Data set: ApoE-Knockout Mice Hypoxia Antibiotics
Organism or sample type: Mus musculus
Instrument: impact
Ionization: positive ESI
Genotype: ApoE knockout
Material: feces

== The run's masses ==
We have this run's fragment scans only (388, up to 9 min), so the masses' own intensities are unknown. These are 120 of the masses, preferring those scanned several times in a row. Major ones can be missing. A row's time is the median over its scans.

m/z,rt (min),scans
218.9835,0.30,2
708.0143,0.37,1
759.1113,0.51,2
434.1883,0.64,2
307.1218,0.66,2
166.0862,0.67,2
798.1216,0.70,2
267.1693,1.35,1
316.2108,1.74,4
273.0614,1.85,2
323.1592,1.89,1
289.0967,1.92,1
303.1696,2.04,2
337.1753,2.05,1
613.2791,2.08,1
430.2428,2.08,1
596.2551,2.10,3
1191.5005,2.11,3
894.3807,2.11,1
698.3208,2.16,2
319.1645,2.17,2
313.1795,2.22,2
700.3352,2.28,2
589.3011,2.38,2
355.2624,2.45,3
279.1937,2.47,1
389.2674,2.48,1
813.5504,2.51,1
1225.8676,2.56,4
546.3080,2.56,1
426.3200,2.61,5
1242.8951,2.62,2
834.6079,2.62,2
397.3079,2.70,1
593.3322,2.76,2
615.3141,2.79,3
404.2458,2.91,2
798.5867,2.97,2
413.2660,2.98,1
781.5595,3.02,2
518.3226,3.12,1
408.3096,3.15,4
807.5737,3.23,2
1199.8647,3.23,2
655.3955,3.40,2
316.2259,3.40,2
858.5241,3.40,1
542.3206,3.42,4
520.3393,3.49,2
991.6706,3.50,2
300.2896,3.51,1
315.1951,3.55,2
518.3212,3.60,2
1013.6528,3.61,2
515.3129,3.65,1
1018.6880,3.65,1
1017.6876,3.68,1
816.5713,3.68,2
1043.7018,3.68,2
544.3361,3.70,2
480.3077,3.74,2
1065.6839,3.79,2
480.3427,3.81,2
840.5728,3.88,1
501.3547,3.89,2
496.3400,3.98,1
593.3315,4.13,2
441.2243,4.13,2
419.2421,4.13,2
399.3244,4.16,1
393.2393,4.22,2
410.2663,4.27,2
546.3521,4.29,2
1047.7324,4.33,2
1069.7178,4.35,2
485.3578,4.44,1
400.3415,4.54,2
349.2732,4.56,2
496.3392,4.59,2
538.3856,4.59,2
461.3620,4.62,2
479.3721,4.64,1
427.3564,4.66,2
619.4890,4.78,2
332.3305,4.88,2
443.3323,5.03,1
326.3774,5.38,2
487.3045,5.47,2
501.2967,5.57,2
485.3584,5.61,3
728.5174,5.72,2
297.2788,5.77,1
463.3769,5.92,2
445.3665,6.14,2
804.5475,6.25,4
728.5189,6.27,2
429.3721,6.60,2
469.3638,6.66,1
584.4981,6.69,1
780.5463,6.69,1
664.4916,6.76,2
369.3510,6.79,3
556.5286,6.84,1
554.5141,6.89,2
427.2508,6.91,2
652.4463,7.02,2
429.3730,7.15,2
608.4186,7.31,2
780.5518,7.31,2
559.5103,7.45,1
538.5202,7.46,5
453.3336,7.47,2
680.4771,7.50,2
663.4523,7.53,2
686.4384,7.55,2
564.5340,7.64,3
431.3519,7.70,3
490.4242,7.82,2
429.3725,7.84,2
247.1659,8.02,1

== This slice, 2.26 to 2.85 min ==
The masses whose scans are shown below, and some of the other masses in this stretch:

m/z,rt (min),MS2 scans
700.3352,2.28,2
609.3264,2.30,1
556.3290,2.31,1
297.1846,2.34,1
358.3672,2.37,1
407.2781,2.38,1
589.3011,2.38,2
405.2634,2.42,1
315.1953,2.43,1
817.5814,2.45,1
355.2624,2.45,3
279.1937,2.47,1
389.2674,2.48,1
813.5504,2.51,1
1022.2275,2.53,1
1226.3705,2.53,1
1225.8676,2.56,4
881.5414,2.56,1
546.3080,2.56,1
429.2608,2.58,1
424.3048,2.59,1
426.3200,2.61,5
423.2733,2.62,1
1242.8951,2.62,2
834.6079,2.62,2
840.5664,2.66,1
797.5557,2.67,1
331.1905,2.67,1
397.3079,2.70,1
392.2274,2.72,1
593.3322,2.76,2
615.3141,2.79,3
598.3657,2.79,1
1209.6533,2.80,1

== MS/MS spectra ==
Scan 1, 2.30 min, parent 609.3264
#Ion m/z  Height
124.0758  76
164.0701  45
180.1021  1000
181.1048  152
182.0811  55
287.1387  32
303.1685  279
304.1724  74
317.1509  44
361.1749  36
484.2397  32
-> Likely formula C33H44N4O7 ([M+H]+, ion C33H45N4O7+). (p = 0.87). Likely class: Tetrapyrroles and derivatives.
Annotated peaks:
  m/z 124.0758 C7H10NO+
  m/z 164.0701 C9H10NO2+
  m/z 180.1021 C10H14NO2+
  m/z 182.0811 C9H12NO3+
  m/z 303.1685 C17H23N2O3+

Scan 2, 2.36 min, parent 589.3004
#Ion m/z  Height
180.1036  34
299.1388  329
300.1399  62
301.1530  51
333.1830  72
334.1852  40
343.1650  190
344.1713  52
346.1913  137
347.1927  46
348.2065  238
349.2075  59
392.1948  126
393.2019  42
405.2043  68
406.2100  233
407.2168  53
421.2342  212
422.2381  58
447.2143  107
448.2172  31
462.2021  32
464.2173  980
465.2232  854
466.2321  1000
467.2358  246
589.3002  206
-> Likely formula C33H40N4O6 ([M+H]+, ion C33H41N4O6+). (p = 0.87). Likely class: Tetrapyrroles and derivatives.
Candidates for C33H40N4O6 [M+H]+, with the chance of each:
  CC=C1C(=CC2=NC(=Cc3[nH]c(CC4NC(=O)C(CC)=C4C)c(C)c3CCC(=O)O)C(CCC(=O)O)=C2C)NC(=O)C1C (in silico), p=13%
  not listed, p=87%
Annotated peaks:
  m/z 299.1388 C17H19N2O3+
  m/z 301.1530 C17H21N2O3+
  m/z 343.1650 C19H23N2O4+
  m/z 346.1913 C22H24N3O+
  m/z 348.2065 C22H26N3O+
  m/z 392.1948 C23H26N3O3+
  m/z 393.2019 C20H29N2O6+
  m/z 405.2043 C26H29O4+
  m/z 406.2100 C24H28N3O3+
  m/z 407.2168 C21H31N2O6+
  m/z 421.2342 C22H33N2O6+
  m/z 464.2173 C26H30N3O5+
  m/z 465.2232 C26H31N3O5+•
  m/z 466.2321 C26H32N3O5+
  m/z 589.3002 C33H41N4O6+ precursor

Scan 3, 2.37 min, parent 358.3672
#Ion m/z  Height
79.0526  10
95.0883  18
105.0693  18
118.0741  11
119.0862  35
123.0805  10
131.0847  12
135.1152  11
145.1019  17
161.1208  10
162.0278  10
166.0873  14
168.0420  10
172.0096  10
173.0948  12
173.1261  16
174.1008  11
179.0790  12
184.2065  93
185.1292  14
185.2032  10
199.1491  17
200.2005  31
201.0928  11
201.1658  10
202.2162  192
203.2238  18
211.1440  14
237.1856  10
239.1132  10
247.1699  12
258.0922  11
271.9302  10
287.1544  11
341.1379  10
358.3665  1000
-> Tentative composition C22H48NO2+. (p = 0.87).
Annotated peaks:
  m/z 184.2065 C12H26N+
  m/z 200.2005 C12H26NO+
  m/z 202.2162 C12H28NO+
  m/z 358.3665 C22H48NO2+ precursor

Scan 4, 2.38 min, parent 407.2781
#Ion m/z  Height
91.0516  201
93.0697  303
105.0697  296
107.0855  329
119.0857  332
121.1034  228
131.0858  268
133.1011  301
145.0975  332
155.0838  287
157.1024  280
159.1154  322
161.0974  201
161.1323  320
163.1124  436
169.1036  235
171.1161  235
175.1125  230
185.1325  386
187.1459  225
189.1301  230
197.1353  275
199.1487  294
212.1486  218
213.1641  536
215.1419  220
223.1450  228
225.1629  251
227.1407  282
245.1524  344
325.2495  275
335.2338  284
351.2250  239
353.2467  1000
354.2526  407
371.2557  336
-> Ion formula C24H39O5+; adduct and structure open.

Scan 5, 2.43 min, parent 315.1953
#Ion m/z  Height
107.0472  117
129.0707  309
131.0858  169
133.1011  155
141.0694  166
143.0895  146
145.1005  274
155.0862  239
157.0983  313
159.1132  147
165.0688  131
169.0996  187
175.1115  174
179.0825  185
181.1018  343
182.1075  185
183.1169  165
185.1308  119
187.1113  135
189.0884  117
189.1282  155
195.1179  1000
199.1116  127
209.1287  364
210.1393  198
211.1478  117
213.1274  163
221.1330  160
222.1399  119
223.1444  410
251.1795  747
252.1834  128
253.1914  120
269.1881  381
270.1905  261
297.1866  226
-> Ion formula C20H27O3+; adduct and structure open.

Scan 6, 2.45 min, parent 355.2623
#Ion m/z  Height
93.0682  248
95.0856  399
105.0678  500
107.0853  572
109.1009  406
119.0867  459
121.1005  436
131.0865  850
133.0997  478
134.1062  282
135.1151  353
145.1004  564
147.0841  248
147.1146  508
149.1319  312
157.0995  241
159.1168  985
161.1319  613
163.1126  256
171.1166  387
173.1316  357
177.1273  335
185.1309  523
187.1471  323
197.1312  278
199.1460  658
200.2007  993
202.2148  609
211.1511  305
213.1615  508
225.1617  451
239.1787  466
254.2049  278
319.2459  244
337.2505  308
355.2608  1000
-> Ion formula C24H35O2+; adduct and structure open. This scan alone may not settle the call.

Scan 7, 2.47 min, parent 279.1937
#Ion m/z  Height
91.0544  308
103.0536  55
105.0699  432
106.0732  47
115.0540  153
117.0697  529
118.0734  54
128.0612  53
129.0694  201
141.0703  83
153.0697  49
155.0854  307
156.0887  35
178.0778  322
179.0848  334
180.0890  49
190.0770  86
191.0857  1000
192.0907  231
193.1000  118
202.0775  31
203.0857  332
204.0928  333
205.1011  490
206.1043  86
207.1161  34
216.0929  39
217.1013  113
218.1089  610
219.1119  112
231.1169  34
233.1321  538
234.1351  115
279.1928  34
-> Fragments with one fitting formula: 117.0697 C9H9+, 105.0699 C8H9+, 103.0536 C8H7+, 91.0544 C7H7+. Often a marker: 91.0544 (benzyl or tropylium); isomers are possible. No confident formula. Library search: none.

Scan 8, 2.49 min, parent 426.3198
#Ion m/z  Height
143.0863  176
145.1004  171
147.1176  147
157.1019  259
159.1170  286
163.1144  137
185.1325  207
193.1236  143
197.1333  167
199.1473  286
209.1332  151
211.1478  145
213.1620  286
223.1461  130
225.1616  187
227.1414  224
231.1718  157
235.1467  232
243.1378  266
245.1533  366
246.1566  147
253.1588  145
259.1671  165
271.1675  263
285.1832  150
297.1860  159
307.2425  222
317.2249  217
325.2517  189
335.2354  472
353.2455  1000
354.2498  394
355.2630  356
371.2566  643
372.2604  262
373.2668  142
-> Ion formula C24H44NO5+; adduct and structure open. Much of the strong signal is not assigned to this ion.

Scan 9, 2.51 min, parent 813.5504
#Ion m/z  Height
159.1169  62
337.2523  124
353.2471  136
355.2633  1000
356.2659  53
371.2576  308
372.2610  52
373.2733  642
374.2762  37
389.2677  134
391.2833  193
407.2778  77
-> Tentative composition C48H77O10+. This scan alone may not settle the call. (p = 0.88).
Candidates for C24H38O5 [2M+H]+, with the chance of each:
  CC(CCC(=O)O)C1CCC2C3C(O)C(=O)C4CC(O)CCC4(C)C3CCC12C, p=11%
  not listed, p=89%
Annotated peaks:
  m/z 159.1169 C12H15+
  m/z 337.2523 C24H33O+
  m/z 353.2471 C24H33O2+
  m/z 355.2633 C24H35O2+
  m/z 371.2576 C24H35O3+
  m/z 373.2733 C24H37O3+
  m/z 389.2677 C24H37O4+
  m/z 391.2833 C24H39O4+
  m/z 407.2778 C24H39O5+

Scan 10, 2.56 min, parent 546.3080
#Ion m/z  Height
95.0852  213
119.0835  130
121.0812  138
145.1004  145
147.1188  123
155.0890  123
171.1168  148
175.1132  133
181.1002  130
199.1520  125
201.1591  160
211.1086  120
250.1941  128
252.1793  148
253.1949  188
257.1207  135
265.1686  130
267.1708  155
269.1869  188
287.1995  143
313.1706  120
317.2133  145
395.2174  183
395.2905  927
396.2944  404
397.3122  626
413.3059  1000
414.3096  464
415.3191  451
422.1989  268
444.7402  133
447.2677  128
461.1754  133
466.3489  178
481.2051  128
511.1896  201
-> Tentative composition C27H48NO8S+. Another ion of the same compound would help confirm this.

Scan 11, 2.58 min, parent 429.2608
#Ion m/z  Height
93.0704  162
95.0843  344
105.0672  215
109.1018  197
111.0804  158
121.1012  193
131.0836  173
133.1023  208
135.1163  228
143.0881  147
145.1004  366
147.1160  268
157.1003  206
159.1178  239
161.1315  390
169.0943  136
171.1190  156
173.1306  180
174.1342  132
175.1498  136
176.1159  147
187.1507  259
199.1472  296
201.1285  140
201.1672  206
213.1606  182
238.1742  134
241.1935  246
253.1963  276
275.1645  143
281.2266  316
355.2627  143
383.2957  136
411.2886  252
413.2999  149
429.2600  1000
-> Tentative composition C24H38NaO5+. (p = 0.55).
Annotated peaks:
  m/z 93.0704 C7H9+
  m/z 109.1018 C8H13+
  m/z 111.0804 C7H11O+
  m/z 121.1012 C9H13+
  m/z 135.1163 C10H15+
  m/z 145.1004 C11H13+
  m/z 147.1160 C11H15+
  m/z 157.1003 C12H13+
  m/z 161.1315 C12H17+
  m/z 199.1472 C15H19+
  m/z 241.1935 C18H25+
  m/z 275.1645 C17H23O3+
  m/z 281.2266 C21H29+
  m/z 355.2627 C24H35O2+
  m/z 429.2600 C24H38NaO5+ precursor

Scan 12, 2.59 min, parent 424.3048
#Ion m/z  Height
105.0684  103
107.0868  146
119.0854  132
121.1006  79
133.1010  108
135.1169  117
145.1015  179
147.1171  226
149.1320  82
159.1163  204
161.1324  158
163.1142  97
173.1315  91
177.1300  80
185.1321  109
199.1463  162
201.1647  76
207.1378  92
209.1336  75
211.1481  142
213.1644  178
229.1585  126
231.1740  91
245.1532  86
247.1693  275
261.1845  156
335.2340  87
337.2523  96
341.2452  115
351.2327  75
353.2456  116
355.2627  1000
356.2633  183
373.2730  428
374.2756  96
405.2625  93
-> Ion formula C24H42NO5+; adduct and structure open.

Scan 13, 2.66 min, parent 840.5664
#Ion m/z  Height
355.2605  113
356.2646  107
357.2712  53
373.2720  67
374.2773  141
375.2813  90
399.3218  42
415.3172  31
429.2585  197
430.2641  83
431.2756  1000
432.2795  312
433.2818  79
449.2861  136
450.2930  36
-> Ion formula C48H80NaO10+; adduct and structure open. What was isolated is the M+1 isotope of that ion. (p = 0.92)

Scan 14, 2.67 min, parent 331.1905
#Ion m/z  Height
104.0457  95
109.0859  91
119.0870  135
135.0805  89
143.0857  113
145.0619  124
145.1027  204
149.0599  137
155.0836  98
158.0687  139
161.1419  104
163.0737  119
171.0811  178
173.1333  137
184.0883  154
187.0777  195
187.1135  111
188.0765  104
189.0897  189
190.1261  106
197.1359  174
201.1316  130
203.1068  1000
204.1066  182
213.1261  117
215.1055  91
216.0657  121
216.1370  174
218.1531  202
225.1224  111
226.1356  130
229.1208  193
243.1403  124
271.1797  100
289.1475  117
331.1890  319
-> Likely formula C20H26O4 ([M+H]+, ion C20H27O4+).

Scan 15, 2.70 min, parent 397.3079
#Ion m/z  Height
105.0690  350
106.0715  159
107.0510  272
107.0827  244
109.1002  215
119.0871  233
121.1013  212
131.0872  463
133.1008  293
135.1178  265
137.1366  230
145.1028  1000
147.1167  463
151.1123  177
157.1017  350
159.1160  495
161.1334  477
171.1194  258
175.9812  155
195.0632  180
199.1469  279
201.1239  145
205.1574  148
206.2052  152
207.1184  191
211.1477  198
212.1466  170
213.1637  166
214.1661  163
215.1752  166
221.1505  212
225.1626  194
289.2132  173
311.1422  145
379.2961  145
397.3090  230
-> Tentative composition C27H41O2+. This scan alone may not settle the call.

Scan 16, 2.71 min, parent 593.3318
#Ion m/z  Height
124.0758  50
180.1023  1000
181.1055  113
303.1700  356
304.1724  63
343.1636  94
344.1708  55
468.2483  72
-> Tentatively Urobilinogen, CCC1=C(C)C(Cc2[nH]c(Cc3[nH]c(CC4NC(=O)C(C)=C4CC)c(C)c3CCC(=O)O)c(CCC(=O)O)c2C)NC1=O (C33H44N4O6, [M+H]+). (p = 0.65). Likely class: Tetrapyrroles and derivatives.
Candidates for C33H44N4O6 [M+H]+, with the chance of each:
  Urobilinogen, CCC1=C(C)C(Cc2[nH]c(Cc3[nH]c(CC4NC(=O)C(C)=C4CC)c(C)c3CCC(=O)O)c(CCC(=O)O)c2C)NC1=O, p=65%
  CCC1=C(C)C(Cc2[nH]c(Cc3[nH]c(CC4NC(=O)C(CC)=C4C)c(C)c3CCC(=O)O)c(CCC(=O)O)c2C)NC1=O, p=6%
  not listed, p=29%
Annotated peaks:
  m/z 124.0758 C7H10NO+
  m/z 180.1023 C10H14NO2+
  m/z 303.1700 C17H23N2O3+
  m/z 343.1636 C19H23N2O4+
  m/z 468.2483 C26H34N3O5+

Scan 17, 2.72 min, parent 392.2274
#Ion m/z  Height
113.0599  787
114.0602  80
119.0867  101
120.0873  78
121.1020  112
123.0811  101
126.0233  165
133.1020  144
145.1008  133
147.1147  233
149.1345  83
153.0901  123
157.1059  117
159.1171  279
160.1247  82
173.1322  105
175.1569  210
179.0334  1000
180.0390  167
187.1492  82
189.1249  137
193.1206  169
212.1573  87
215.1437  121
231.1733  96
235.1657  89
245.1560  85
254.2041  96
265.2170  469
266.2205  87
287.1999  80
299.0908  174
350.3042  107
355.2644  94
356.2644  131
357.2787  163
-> Tentative composition C18H34NO8+. (p = 0.54).
Annotated peaks:
  m/z 113.0599 C6H9O2+
  m/z 123.0811 C8H11O+
  m/z 145.1008 C11H13+
  m/z 153.0901 C9H13O2+
  m/z 159.1171 C12H15+
  m/z 173.1322 C13H17+
  m/z 179.0334 C9H7O4+
  m/z 231.1733 C16H23O+

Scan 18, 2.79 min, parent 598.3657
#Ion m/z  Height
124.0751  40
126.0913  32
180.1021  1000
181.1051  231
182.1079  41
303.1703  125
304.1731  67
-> Ranked ion formulas (unconfirmed): C28H53N3NaO9+, score 0.30. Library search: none.

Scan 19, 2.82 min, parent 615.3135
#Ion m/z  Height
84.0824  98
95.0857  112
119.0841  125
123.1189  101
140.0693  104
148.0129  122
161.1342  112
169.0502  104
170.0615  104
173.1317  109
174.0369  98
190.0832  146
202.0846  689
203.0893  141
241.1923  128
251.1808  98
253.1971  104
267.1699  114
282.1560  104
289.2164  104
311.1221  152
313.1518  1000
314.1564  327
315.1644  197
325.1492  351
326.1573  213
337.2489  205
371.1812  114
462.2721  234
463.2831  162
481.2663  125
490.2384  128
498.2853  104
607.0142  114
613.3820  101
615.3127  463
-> Elutes with scan 16, and together they fit one molecule, C33H44N4O6, as [M+H]+ there and [M+Na]+ here. So this ion is probably C33H44N4NaO6+.
Candidates for C33H44N4O6 [M+Na]+, with the chance of each:
  Urobilinogen, CCC1=C(C)C(Cc2[nH]c(Cc3[nH]c(CC4NC(=O)C(C)=C4CC)c(C)c3CCC(=O)O)c(CCC(=O)O)c2C)NC1=O, p=47%
  CCC1=C(C)C(Cc2[nH]c(Cc3[nH]c(CC4NC(=O)C(CC)=C4C)c(C)c3CCC(=O)O)c(CCC(=O)O)c2C)NC1=O, p=4%
  not listed, p=49%
Annotated peaks:
  m/z 95.0857 C7H11+
  m/z 169.0502 C9H5N4+
  m/z 173.1317 C13H17+
  m/z 174.0369 C4H9NNaO5+
  m/z 190.0832 C9H13NNaO2+
  m/z 202.0846 C10H10N4O+•
  m/z 267.1699 C14H23N2O3+
  m/z 282.1560 C15H21N3NaO+
  m/z 289.2164 C19H29O2+
  m/z 311.1221 C14H19N2O6+
  m/z 313.1518 C16H22N2NaO3+
  m/z 325.1492 C14H21N4O5+
  m/z 326.1573 C14H25NNaO6+
  m/z 371.1812 C20H28NaO5+
  m/z 481.2663 C26H38N2NaO5+
  m/z 498.2853 C29H40NO6+
  m/z 615.3127 C33H44N4NaO6+ precursor

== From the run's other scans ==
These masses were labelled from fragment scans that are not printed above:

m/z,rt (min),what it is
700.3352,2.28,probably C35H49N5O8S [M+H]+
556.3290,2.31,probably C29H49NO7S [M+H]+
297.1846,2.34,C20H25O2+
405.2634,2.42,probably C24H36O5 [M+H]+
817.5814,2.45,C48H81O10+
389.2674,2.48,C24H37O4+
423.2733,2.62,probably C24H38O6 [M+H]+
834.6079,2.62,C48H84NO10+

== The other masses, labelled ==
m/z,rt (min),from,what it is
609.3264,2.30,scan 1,probably C33H44N4O7 [M+H]+
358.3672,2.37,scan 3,tentatively C22H48NO2+
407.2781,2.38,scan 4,probably C24H39O5+
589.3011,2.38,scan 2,probably C33H40N4O6 [M+H]+
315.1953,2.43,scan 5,probably C20H27O3+
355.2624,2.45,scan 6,probably C24H35O2+
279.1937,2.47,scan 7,unassigned
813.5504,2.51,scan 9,tentatively C48H77O10+
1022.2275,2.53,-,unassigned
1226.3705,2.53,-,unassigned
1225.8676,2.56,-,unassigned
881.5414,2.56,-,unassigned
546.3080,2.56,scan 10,tentatively C27H48NO8S+
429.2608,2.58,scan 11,tentatively C24H38NaO5+
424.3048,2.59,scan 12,probably C24H42NO5+
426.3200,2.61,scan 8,probably C24H44NO5+ (the spectrum may be mixed)
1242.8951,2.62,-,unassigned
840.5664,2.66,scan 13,perhaps an isotope peak of C48H80NaO10+
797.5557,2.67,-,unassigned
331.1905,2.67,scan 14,probably C20H26O4 [M+H]+
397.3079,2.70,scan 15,tentatively C27H41O2+
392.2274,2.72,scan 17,tentatively C18H34NO8+
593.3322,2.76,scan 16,"tentatively Urobilinogen, C33H44N4O6 [M+H]+"
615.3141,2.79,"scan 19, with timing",probably [M+Na]+ of the molecule that gives 593.3322 (tentatively Urobilinogen)
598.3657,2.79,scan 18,unassigned
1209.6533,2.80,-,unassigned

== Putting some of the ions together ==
- At 2.76 min, 2 masses probably come from one molecule, tentatively Urobilinogen (C33H44N4O6): 593.3322 [M+H]+ and 615.3141 [M+Na]+.